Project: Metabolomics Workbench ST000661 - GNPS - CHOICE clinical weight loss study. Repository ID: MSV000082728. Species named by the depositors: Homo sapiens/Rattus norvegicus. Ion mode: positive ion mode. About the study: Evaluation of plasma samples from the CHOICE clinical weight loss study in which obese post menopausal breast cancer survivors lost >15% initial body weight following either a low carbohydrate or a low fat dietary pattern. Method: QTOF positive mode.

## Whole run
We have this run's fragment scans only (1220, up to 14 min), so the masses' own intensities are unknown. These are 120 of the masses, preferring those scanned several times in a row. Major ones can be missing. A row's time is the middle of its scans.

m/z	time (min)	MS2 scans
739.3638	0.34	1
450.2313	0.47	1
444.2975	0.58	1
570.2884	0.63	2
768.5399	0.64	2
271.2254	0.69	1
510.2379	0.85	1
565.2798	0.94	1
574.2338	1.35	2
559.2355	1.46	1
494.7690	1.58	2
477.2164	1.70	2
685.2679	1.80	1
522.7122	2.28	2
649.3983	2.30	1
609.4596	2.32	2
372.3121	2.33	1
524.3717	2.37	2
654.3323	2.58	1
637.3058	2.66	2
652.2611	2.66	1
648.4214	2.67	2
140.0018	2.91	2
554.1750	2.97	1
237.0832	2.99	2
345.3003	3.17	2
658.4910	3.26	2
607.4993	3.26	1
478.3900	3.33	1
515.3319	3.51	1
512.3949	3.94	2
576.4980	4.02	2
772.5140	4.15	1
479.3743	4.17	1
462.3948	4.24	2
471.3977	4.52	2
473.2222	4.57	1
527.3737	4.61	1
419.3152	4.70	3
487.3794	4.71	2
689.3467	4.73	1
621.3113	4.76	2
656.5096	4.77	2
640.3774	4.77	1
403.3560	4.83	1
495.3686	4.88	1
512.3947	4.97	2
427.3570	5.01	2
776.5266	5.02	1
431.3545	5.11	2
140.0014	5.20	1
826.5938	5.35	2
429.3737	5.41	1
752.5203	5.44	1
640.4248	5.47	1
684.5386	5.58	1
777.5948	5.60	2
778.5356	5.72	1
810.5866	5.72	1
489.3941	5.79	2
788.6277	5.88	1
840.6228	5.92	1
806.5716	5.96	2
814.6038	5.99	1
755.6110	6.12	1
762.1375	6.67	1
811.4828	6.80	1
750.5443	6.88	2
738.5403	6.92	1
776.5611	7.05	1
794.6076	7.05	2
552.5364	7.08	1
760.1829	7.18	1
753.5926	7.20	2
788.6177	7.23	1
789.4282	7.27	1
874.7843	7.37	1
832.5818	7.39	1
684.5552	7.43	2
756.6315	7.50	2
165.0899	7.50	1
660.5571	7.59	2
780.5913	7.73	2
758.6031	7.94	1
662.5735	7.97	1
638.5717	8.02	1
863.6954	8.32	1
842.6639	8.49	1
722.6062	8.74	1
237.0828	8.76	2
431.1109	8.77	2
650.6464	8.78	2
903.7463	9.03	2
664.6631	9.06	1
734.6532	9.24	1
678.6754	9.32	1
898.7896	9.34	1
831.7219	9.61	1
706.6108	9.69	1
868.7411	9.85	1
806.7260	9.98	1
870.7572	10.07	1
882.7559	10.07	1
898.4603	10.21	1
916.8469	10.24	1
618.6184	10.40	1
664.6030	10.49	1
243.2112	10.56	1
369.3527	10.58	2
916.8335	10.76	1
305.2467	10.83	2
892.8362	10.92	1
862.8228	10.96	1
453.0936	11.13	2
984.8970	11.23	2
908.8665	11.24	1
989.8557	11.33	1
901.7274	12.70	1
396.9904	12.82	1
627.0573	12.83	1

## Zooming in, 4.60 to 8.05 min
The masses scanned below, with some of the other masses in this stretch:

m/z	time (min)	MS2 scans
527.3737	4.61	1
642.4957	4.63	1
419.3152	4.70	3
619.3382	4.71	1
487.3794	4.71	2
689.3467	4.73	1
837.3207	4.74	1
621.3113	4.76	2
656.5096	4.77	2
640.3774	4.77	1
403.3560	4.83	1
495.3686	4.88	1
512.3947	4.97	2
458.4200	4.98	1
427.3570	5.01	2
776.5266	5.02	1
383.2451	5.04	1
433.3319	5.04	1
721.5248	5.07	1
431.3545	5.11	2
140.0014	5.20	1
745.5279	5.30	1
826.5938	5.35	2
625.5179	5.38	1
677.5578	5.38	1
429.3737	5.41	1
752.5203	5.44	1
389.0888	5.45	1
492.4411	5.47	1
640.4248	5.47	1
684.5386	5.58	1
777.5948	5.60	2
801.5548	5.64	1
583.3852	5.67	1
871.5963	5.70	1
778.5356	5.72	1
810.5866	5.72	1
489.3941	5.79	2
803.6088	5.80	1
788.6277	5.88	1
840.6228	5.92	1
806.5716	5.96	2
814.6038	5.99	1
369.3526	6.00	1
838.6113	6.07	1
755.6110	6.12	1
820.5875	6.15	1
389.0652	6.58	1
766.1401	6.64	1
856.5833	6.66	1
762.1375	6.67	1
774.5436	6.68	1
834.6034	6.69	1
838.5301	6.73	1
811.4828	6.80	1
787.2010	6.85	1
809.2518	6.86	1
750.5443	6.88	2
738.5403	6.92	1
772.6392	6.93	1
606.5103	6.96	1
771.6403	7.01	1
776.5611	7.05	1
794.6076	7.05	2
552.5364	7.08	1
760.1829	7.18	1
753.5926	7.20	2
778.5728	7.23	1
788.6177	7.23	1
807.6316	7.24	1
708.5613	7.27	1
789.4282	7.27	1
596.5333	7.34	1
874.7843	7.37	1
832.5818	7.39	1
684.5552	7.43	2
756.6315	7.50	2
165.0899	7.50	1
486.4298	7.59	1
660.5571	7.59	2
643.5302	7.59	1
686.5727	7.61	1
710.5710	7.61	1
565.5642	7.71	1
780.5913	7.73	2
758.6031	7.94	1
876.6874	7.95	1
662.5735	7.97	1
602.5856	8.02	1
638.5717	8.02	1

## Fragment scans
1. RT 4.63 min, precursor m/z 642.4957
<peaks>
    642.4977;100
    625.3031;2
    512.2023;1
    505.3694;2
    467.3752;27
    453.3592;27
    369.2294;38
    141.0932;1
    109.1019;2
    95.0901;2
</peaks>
Formula candidates: C36H68NO8+, score 0.73. Assuming C36H68NO8+: assigned product ions: 467.3752 C28H51O5+, 453.3592 C27H49O5+, 369.2294 C20H33O6+, 109.1019 C8H13+.

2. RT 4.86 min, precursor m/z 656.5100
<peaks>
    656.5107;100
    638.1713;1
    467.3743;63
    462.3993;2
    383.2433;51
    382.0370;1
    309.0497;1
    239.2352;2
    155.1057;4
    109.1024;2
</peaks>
Best ion formula, uncertain: C37H70NO8+.
Peak assignments: 383.2433 = C21H35O6+ | 467.3743 = C28H51O5+ | 656.5107 = precursor

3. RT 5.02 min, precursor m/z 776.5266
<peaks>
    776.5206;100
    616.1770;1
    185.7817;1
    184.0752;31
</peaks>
Ion C44H75NO8P+, likely [M+H]+ of C44H74NO8P; structure open. Confidence 0.82. Class: Glycerophospholipids.
Peak assignments: 184.0752 = C12H10NO+ | 776.5206 = precursor

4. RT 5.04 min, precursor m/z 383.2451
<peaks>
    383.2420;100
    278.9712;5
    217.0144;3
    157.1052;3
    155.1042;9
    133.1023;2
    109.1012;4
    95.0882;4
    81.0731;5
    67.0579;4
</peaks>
By mass alone: 133.1023 C10H13+, 109.1012 C8H13+.

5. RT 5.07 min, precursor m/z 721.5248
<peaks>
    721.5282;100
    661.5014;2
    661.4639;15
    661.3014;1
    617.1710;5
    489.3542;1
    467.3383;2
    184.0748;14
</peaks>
Best ion formula, uncertain: C39H75N2NaO6P+. This scan alone may not settle the call.

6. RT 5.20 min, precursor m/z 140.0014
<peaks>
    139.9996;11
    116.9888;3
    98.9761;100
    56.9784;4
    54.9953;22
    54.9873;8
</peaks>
Likely inorganic or metal-containing ion. Confidence 0.65.

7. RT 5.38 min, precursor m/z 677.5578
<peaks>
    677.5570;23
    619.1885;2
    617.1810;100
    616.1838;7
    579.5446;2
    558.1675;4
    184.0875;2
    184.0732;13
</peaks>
Best ion formula, uncertain: C37H78N2O6P+. Some main peaks are unassigned, so the spectrum may be mixed.

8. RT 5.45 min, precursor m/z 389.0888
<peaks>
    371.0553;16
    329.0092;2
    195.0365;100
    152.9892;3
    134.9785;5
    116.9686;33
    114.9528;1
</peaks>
Ion C18H15F2N4O2S+, likely [M+H]+ of C18H14F2N4O2S; structure open. Confidence 0.74.
Peak assignments: 116.9686 = C3FNOS+• | 371.0553 = C18H11F2N3O2S+•
Possible structures for C18H14F2N4O2S [M+H]+ (probability): CCOc1ccc2nc(NC(=O)c3ccc4nc(C(F)F)[nH]c4c3)sc2c1 43% | other 57%

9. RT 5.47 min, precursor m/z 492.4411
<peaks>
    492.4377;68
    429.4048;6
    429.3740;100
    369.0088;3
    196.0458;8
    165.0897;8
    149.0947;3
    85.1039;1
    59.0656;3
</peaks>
Formula candidates: C31H58NO3+, score 0.26.

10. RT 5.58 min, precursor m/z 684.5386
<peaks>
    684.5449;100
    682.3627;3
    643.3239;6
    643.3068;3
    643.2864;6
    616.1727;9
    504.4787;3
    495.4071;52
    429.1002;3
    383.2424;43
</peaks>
Formula candidates: C39H74NO8+, score 0.10.

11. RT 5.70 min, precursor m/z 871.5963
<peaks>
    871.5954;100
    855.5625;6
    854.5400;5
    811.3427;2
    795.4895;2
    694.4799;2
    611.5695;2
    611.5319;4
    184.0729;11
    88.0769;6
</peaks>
Best ion formula, uncertain: C50H84N2O8P+. Confidence 0.57.
Peak assignments: 184.0729 = C5H15NO4P+ | 694.4799 = C39H69NO7P+ | 855.5625 = C49H80N2O8P+ | 871.5954 = precursor

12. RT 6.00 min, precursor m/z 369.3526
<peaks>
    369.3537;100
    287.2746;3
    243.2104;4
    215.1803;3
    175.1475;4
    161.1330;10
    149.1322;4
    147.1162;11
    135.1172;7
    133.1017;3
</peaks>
[M+H-H2O]+ of C27H46O; a weak lead is Cholesterol, CC(C)CCCC(C)C1CCC2C3CC=C4CC(O)CCC4(C)C3CCC12C or something close to it. Confidence 0.61. Class: Steroids and steroid derivatives.
Peak assignments: 133.1017 = C10H13+ | 135.1172 = C10H15+ | 147.1162 = C11H15+ | 149.1322 = C11H17+ | 161.1330 = C12H17+ | 175.1475 = C13H19+ | 215.1803 = C16H23+ | 243.2104 = C18H27+ | 287.2746 = C21H35+ | 369.3537 = precursor
Possible structures for C27H46O [M+H-H2O]+ (probability): Cholesterol, CC(C)CCCC(C)C1CCC2C3CC=C4CC(O)CCC4(C)C3CCC12C 30% | other 70%

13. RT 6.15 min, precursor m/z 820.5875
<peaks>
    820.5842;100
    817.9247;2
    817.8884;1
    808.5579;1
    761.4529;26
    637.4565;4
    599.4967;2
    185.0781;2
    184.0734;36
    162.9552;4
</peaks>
Best ion formula, uncertain: C47H83NO8P+. Confidence 0.82.
Peak assignments: 184.0734 = C5H15NO4P+ | 820.5842 = precursor

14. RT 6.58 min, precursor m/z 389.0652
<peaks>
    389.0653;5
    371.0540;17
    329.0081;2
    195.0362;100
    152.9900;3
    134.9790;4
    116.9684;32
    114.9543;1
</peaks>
The ion at 195.0362 would be the monomer if this is a proton-bound dimer. Losses from the precursor: H2O to 371.0540.

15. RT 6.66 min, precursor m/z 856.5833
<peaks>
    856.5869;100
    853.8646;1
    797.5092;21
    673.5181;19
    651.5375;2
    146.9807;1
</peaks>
Ion C48H84NNaO8P+, likely [M+Na]+ of C48H84NO8P; structure open. Confidence 0.88. Class: Glycerophospholipids.
Peak assignments: 797.5092 = C45H75NaO8P+ | 856.5869 = precursor

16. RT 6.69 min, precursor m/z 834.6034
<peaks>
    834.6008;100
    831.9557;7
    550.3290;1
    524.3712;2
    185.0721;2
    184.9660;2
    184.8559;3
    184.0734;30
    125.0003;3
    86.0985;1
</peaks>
Comes out with scan 15, and the two masses fit one molecule, C48H84NO8P, as [M+Na]+ there and [M+H]+ here. Level 3: PC 40:6 | C48H84NO8P | [M+H]+. Sum composition; the individual chains are not resolved.
Peak assignments: 125.0003 = C2H6O4P+ | 184.0734 = C5H15NO4P+ | 524.3712 = C26H55NO7P+ | 834.6008 = precursor

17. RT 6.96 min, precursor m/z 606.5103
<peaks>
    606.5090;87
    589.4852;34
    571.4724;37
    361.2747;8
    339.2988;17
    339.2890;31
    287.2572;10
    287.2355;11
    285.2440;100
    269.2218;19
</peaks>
diacylglycerol; DG 34:4; C37H64O5; [M+NH4]+.
Peak assignments: 285.2440 = C17H33O3+ | 287.2572 = C17H35O3+ | 339.2890 = C21H39O3+ | 361.2747 = C23H37O3+ | 571.4724 = C37H63O4+ | 589.4852 = C37H65O5+ | 606.5090 = precursor

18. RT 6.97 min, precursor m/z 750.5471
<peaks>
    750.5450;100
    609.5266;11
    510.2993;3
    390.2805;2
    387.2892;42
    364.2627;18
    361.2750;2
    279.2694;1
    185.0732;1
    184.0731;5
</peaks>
Composition C43H77NO7P+; not identified further. Confidence 1.00. Class: Glycerophospholipids.
Peak assignments: 184.0731 = C5H15NO4P+ | 361.2750 = C23H37O3+ | 387.2892 = C25H39O3+ | 390.2805 = C27H36NO+ | 510.2993 = C27H45NO6P+ | 609.5266 = C41H69O3+ | 750.5450 = precursor

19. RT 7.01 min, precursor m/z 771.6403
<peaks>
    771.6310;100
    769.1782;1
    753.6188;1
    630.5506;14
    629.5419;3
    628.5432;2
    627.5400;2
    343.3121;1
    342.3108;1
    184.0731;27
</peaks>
Fragments are those of a sphingomyelin. Mass fits SM 39:2;O2, C44H87N2O6P, as [M+H]+. Sum composition; the individual chains are not resolved.
Peak assignments: 184.0731 = C5H15NO4P+ | 628.5432 = C37H75NO4P+ | 771.6310 = precursor

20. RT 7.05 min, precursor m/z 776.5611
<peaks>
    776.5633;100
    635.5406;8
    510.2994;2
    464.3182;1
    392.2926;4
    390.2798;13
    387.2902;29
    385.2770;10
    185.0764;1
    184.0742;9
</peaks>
Composition C45H79NO7P+; not identified further. Confidence 1.00. Class: Glycerophospholipids.
Peak assignments: 184.0742 = C5H15NO4P+ | 387.2902 = C25H39O3+ | 392.2926 = C20H43NO4P+ | 510.2994 = C27H45NO6P+ | 635.5406 = C43H71O3+ | 776.5633 = precursor

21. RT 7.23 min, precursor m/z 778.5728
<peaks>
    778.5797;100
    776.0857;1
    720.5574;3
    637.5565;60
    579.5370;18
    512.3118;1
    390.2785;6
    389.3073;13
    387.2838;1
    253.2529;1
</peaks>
Composition C45H81NO7P+; not identified further. Confidence 0.99. Class: Glycerophospholipids.
Peak assignments: 389.3073 = C25H41O3+ | 579.5370 = C37H71O4+ | 637.5565 = C43H73O3+ | 778.5797 = precursor

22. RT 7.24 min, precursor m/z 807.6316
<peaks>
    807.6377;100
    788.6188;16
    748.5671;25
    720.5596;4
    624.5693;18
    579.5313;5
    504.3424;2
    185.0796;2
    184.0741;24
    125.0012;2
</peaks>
Composition C45H89N2NaO6P+; not identified further. Confidence 0.99. Class: Sphingolipids.
Peak assignments: 504.3424 = C24H52NNaO6P+ | 748.5671 = C42H80NNaO6P+ | 807.6377 = precursor

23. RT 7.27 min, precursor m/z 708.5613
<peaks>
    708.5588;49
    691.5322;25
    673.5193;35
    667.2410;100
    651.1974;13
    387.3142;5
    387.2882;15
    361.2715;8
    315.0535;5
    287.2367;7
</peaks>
Best ion formula, uncertain: C45H74NO5+.

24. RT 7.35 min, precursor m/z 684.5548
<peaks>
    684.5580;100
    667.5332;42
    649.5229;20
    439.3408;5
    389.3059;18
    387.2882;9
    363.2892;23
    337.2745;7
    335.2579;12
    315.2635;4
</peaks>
Lipid: DG 40:7 (C43H70O5, [M+NH4]+).
Peak assignments: 335.2579 = C21H35O3+ | 337.2745 = C21H37O3+ | 363.2892 = C23H39O3+ | 387.2882 = C25H39O3+ | 389.3059 = C25H41O3+ | 439.3408 = C26H47O5+ | 649.5229 = C43H69O4+ | 667.5332 = C43H71O5+ | 684.5580 = precursor

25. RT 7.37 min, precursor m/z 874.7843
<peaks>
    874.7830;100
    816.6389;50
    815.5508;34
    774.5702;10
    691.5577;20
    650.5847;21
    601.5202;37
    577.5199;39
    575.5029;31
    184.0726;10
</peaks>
Lipid: TG 52:3 (C55H100O6, [M+NH4]+). Sum composition; the individual chains are not resolved.
Peak assignments: 575.5029 = C37H67O4+ | 577.5199 = C37H69O4+ | 601.5202 = C39H69O4+ | 874.7830 = precursor

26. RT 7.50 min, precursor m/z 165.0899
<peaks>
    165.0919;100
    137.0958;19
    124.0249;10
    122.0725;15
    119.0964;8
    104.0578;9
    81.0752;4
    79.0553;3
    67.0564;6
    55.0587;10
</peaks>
Losses from the precursor: CO to 137.0958.

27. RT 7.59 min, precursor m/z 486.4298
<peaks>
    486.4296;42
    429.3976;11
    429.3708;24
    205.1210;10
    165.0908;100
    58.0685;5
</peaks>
Composition C32H56NO2+; not identified further. Confidence 1.00.
Peak assignments: 165.0908 = C10H13O2+ | 429.3976 = C29H51NO+• | 486.4296 = precursor
Possible structures for C32H55NO2 [M+H]+ (probability): C=CCNCc1c(O)c(C)c(C)c2c1CCC(C)(CCCC(C)CCCC(C)CCCC(C)C)O2 16% | other 84%

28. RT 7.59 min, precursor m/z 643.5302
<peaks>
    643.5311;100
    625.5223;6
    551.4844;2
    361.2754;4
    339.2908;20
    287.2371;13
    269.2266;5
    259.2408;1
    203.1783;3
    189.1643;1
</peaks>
Ion C41H71O5+, likely [M+H]+ of C41H70O5; structure open. Confidence 0.99. Class: Glycerolipids.
Peak assignments: 189.1643 = C14H21+ | 269.2266 = C20H29+ | 287.2371 = C20H31O+ | 339.2908 = C21H39O3+ | 361.2754 = C23H37O3+ | 551.4844 = C38H63O2+ | 625.5223 = C41H69O4+ | 643.5311 = precursor

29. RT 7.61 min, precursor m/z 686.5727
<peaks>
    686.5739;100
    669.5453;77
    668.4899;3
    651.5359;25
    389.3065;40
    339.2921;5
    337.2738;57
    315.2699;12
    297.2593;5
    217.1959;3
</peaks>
diacylglycerol; DG 18:2_22:4; C43H72O5; [M+NH4]+. Chain lengths come from the fragments; sn-positions and double-bond positions are open.
Peak assignments: 297.2593 = C22H33+ | 315.2699 = C22H35O+ | 337.2738 = C21H37O3+ | 389.3065 = C25H41O3+ | 651.5359 = C43H71O4+ | 669.5453 = C43H73O5+ | 686.5739 = precursor

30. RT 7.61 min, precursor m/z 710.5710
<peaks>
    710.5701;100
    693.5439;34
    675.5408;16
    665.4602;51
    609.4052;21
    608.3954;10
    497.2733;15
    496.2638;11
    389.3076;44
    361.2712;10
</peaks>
Best ion formula, uncertain: C45H76NO5+.

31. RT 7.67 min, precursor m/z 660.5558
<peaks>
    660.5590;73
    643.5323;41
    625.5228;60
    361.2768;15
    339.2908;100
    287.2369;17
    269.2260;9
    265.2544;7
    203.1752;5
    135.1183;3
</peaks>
Appears at about the same time as scan 28, and together they fit one molecule, C41H70O5, as [M+H]+ there and [M+NH4]+ here. diacylglycerol; DG 18:1_20:4; C41H70O5; [M+NH4]+.
Peak assignments: 265.2544 = C18H33O+ | 269.2260 = C20H29+ | 287.2369 = C20H31O+ | 339.2908 = C21H39O3+ | 361.2768 = C26H35N+• | 625.5228 = C41H69O4+ | 643.5323 = C41H71O5+ | 660.5590 = precursor

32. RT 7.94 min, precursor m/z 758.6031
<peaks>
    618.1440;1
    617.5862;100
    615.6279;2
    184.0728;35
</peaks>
Best ion formula, uncertain: C43H85NO7P+. Confidence 0.88. Class: Glycerophospholipids. This scan alone may not settle the call.
Peak assignments: 184.0728 = C5H15NO4P+ | 617.5862 = C41H77O3+

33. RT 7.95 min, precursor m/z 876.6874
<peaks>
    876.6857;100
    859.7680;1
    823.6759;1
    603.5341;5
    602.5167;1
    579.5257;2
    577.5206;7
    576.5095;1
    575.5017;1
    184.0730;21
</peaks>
Level 3: PC O-44:6 | C52H94NO7P | [M+H]+. Sum composition; the individual chains are not resolved.
Peak assignments: 184.0730 = C5H15NO4P+ | 575.5017 = C37H67O4+ | 577.5206 = C37H69O4+ | 603.5341 = C39H71O4+ | 876.6857 = precursor

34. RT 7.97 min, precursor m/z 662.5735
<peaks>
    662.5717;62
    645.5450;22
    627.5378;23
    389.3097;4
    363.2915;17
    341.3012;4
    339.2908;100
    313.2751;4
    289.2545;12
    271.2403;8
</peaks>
The fragments point to diacylglycerol: DG 18:1_20:3, C41H72O5, [M+NH4]+. Double-bond positions are not determined.
Peak assignments: 289.2545 = C20H33O+ | 313.2751 = C19H37O3+ | 339.2908 = C21H39O3+ | 363.2915 = C23H39O3+ | 627.5378 = C41H71O4+ | 645.5450 = C41H73O5+ | 662.5717 = precursor

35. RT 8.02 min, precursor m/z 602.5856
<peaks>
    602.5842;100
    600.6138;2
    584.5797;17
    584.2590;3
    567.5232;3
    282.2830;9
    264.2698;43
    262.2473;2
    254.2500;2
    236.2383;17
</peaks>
Fragments are those of a ceramide. Mass fits Cer 40:2;O2, C40H77NO3, as [M+H-H2O]+. Only the total of carbons and double bonds is known.
Peak assignments: 236.2383 = C16H30N+ | 264.2698 = C18H34N+ | 584.5797 = C40H74NO+ | 602.5842 = precursor

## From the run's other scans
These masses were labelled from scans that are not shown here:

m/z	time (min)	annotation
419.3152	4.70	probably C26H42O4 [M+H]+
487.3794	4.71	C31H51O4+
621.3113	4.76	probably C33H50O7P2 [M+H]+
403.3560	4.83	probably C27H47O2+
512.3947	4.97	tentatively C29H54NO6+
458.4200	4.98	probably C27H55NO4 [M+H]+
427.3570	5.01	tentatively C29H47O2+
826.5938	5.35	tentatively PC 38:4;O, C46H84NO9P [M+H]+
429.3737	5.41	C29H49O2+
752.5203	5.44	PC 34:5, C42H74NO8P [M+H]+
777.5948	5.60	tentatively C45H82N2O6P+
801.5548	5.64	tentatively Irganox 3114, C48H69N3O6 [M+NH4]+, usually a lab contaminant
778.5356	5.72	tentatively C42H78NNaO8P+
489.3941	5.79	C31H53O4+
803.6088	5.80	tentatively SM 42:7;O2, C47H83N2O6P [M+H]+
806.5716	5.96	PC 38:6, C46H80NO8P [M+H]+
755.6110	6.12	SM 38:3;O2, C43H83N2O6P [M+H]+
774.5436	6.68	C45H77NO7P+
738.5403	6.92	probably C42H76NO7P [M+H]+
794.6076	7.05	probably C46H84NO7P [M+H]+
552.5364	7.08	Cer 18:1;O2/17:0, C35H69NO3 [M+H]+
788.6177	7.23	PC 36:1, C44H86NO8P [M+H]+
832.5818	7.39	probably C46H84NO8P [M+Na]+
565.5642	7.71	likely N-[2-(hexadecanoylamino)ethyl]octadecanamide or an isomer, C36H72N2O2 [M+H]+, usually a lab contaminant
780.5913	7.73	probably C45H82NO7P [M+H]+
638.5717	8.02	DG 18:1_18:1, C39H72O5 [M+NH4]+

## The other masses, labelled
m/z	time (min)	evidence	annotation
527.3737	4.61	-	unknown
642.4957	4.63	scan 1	unknown
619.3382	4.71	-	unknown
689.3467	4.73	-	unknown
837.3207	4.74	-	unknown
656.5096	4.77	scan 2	tentatively C37H70NO8+
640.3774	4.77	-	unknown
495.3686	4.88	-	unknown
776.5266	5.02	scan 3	probably C44H74NO8P [M+H]+
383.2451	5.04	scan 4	unknown
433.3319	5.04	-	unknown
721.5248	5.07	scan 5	tentatively C39H75N2NaO6P+
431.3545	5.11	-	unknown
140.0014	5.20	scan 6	probably an inorganic or metal-containing ion
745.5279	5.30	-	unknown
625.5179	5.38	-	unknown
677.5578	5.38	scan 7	tentatively C37H78N2O6P+ (the spectrum may be mixed)
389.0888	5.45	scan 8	probably C18H14F2N4O2S [M+H]+
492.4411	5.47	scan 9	unknown
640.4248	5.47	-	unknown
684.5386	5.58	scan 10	unknown
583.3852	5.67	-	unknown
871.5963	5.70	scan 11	tentatively C50H84N2O8P+
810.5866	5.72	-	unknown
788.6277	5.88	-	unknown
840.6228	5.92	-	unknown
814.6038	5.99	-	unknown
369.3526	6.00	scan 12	tentatively Cholesterol or an isomer, C27H46O [M+H-H2O]+
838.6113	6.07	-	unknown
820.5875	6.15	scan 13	tentatively C47H83NO8P+
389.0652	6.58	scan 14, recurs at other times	unknown (perhaps background, or a peak's tail)
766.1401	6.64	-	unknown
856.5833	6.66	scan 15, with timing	probably [M+Na]+ of the molecule that gives 834.6034 (PC 40:6)
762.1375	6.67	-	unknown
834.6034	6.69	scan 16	PC 40:6, C48H84NO8P [M+H]+
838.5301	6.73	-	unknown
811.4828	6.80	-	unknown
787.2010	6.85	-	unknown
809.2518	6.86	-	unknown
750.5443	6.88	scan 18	C43H77NO7P+
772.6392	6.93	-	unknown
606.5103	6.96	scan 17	DG 34:4, C37H64O5 [M+NH4]+
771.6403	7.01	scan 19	SM 39:2;O2, C44H87N2O6P [M+H]+
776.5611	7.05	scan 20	C45H79NO7P+
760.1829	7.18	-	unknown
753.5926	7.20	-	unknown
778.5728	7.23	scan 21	C45H81NO7P+
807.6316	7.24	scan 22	C45H89N2NaO6P+
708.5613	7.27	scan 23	tentatively C45H74NO5+
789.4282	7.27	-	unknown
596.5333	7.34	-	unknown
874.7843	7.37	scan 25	TG 52:3, C55H100O6 [M+NH4]+
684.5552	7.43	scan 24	DG 40:7, C43H70O5 [M+NH4]+
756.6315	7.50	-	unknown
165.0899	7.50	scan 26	unknown
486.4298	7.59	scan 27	C32H56NO2+
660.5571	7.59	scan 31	DG 18:1_20:4, C41H70O5 [M+NH4]+
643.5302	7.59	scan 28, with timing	probably [M+H]+ of the molecule that gives 660.5571 (DG 18:1_20:4)
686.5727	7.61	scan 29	DG 18:2_22:4, C43H72O5 [M+NH4]+
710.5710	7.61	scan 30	tentatively C45H76NO5+
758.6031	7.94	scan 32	tentatively C43H85NO7P+
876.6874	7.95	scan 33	PC O-44:6, C52H94NO7P [M+H]+
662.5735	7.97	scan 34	DG 18:1_20:3, C41H72O5 [M+NH4]+
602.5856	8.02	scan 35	Cer 40:2;O2, C40H77NO3 [M+H-H2O]+

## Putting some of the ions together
- At 6.69 min, 2 masses probably come from one molecule, PC 40:6 (C48H84NO8P): 834.6034 [M+H]+ and 856.5833 [M+Na]+.
- At 7.59 min, 2 masses probably come from one molecule, DG 18:1_20:4 (C41H70O5): 660.5571 [M+NH4]+ and 643.5302 [M+H]+.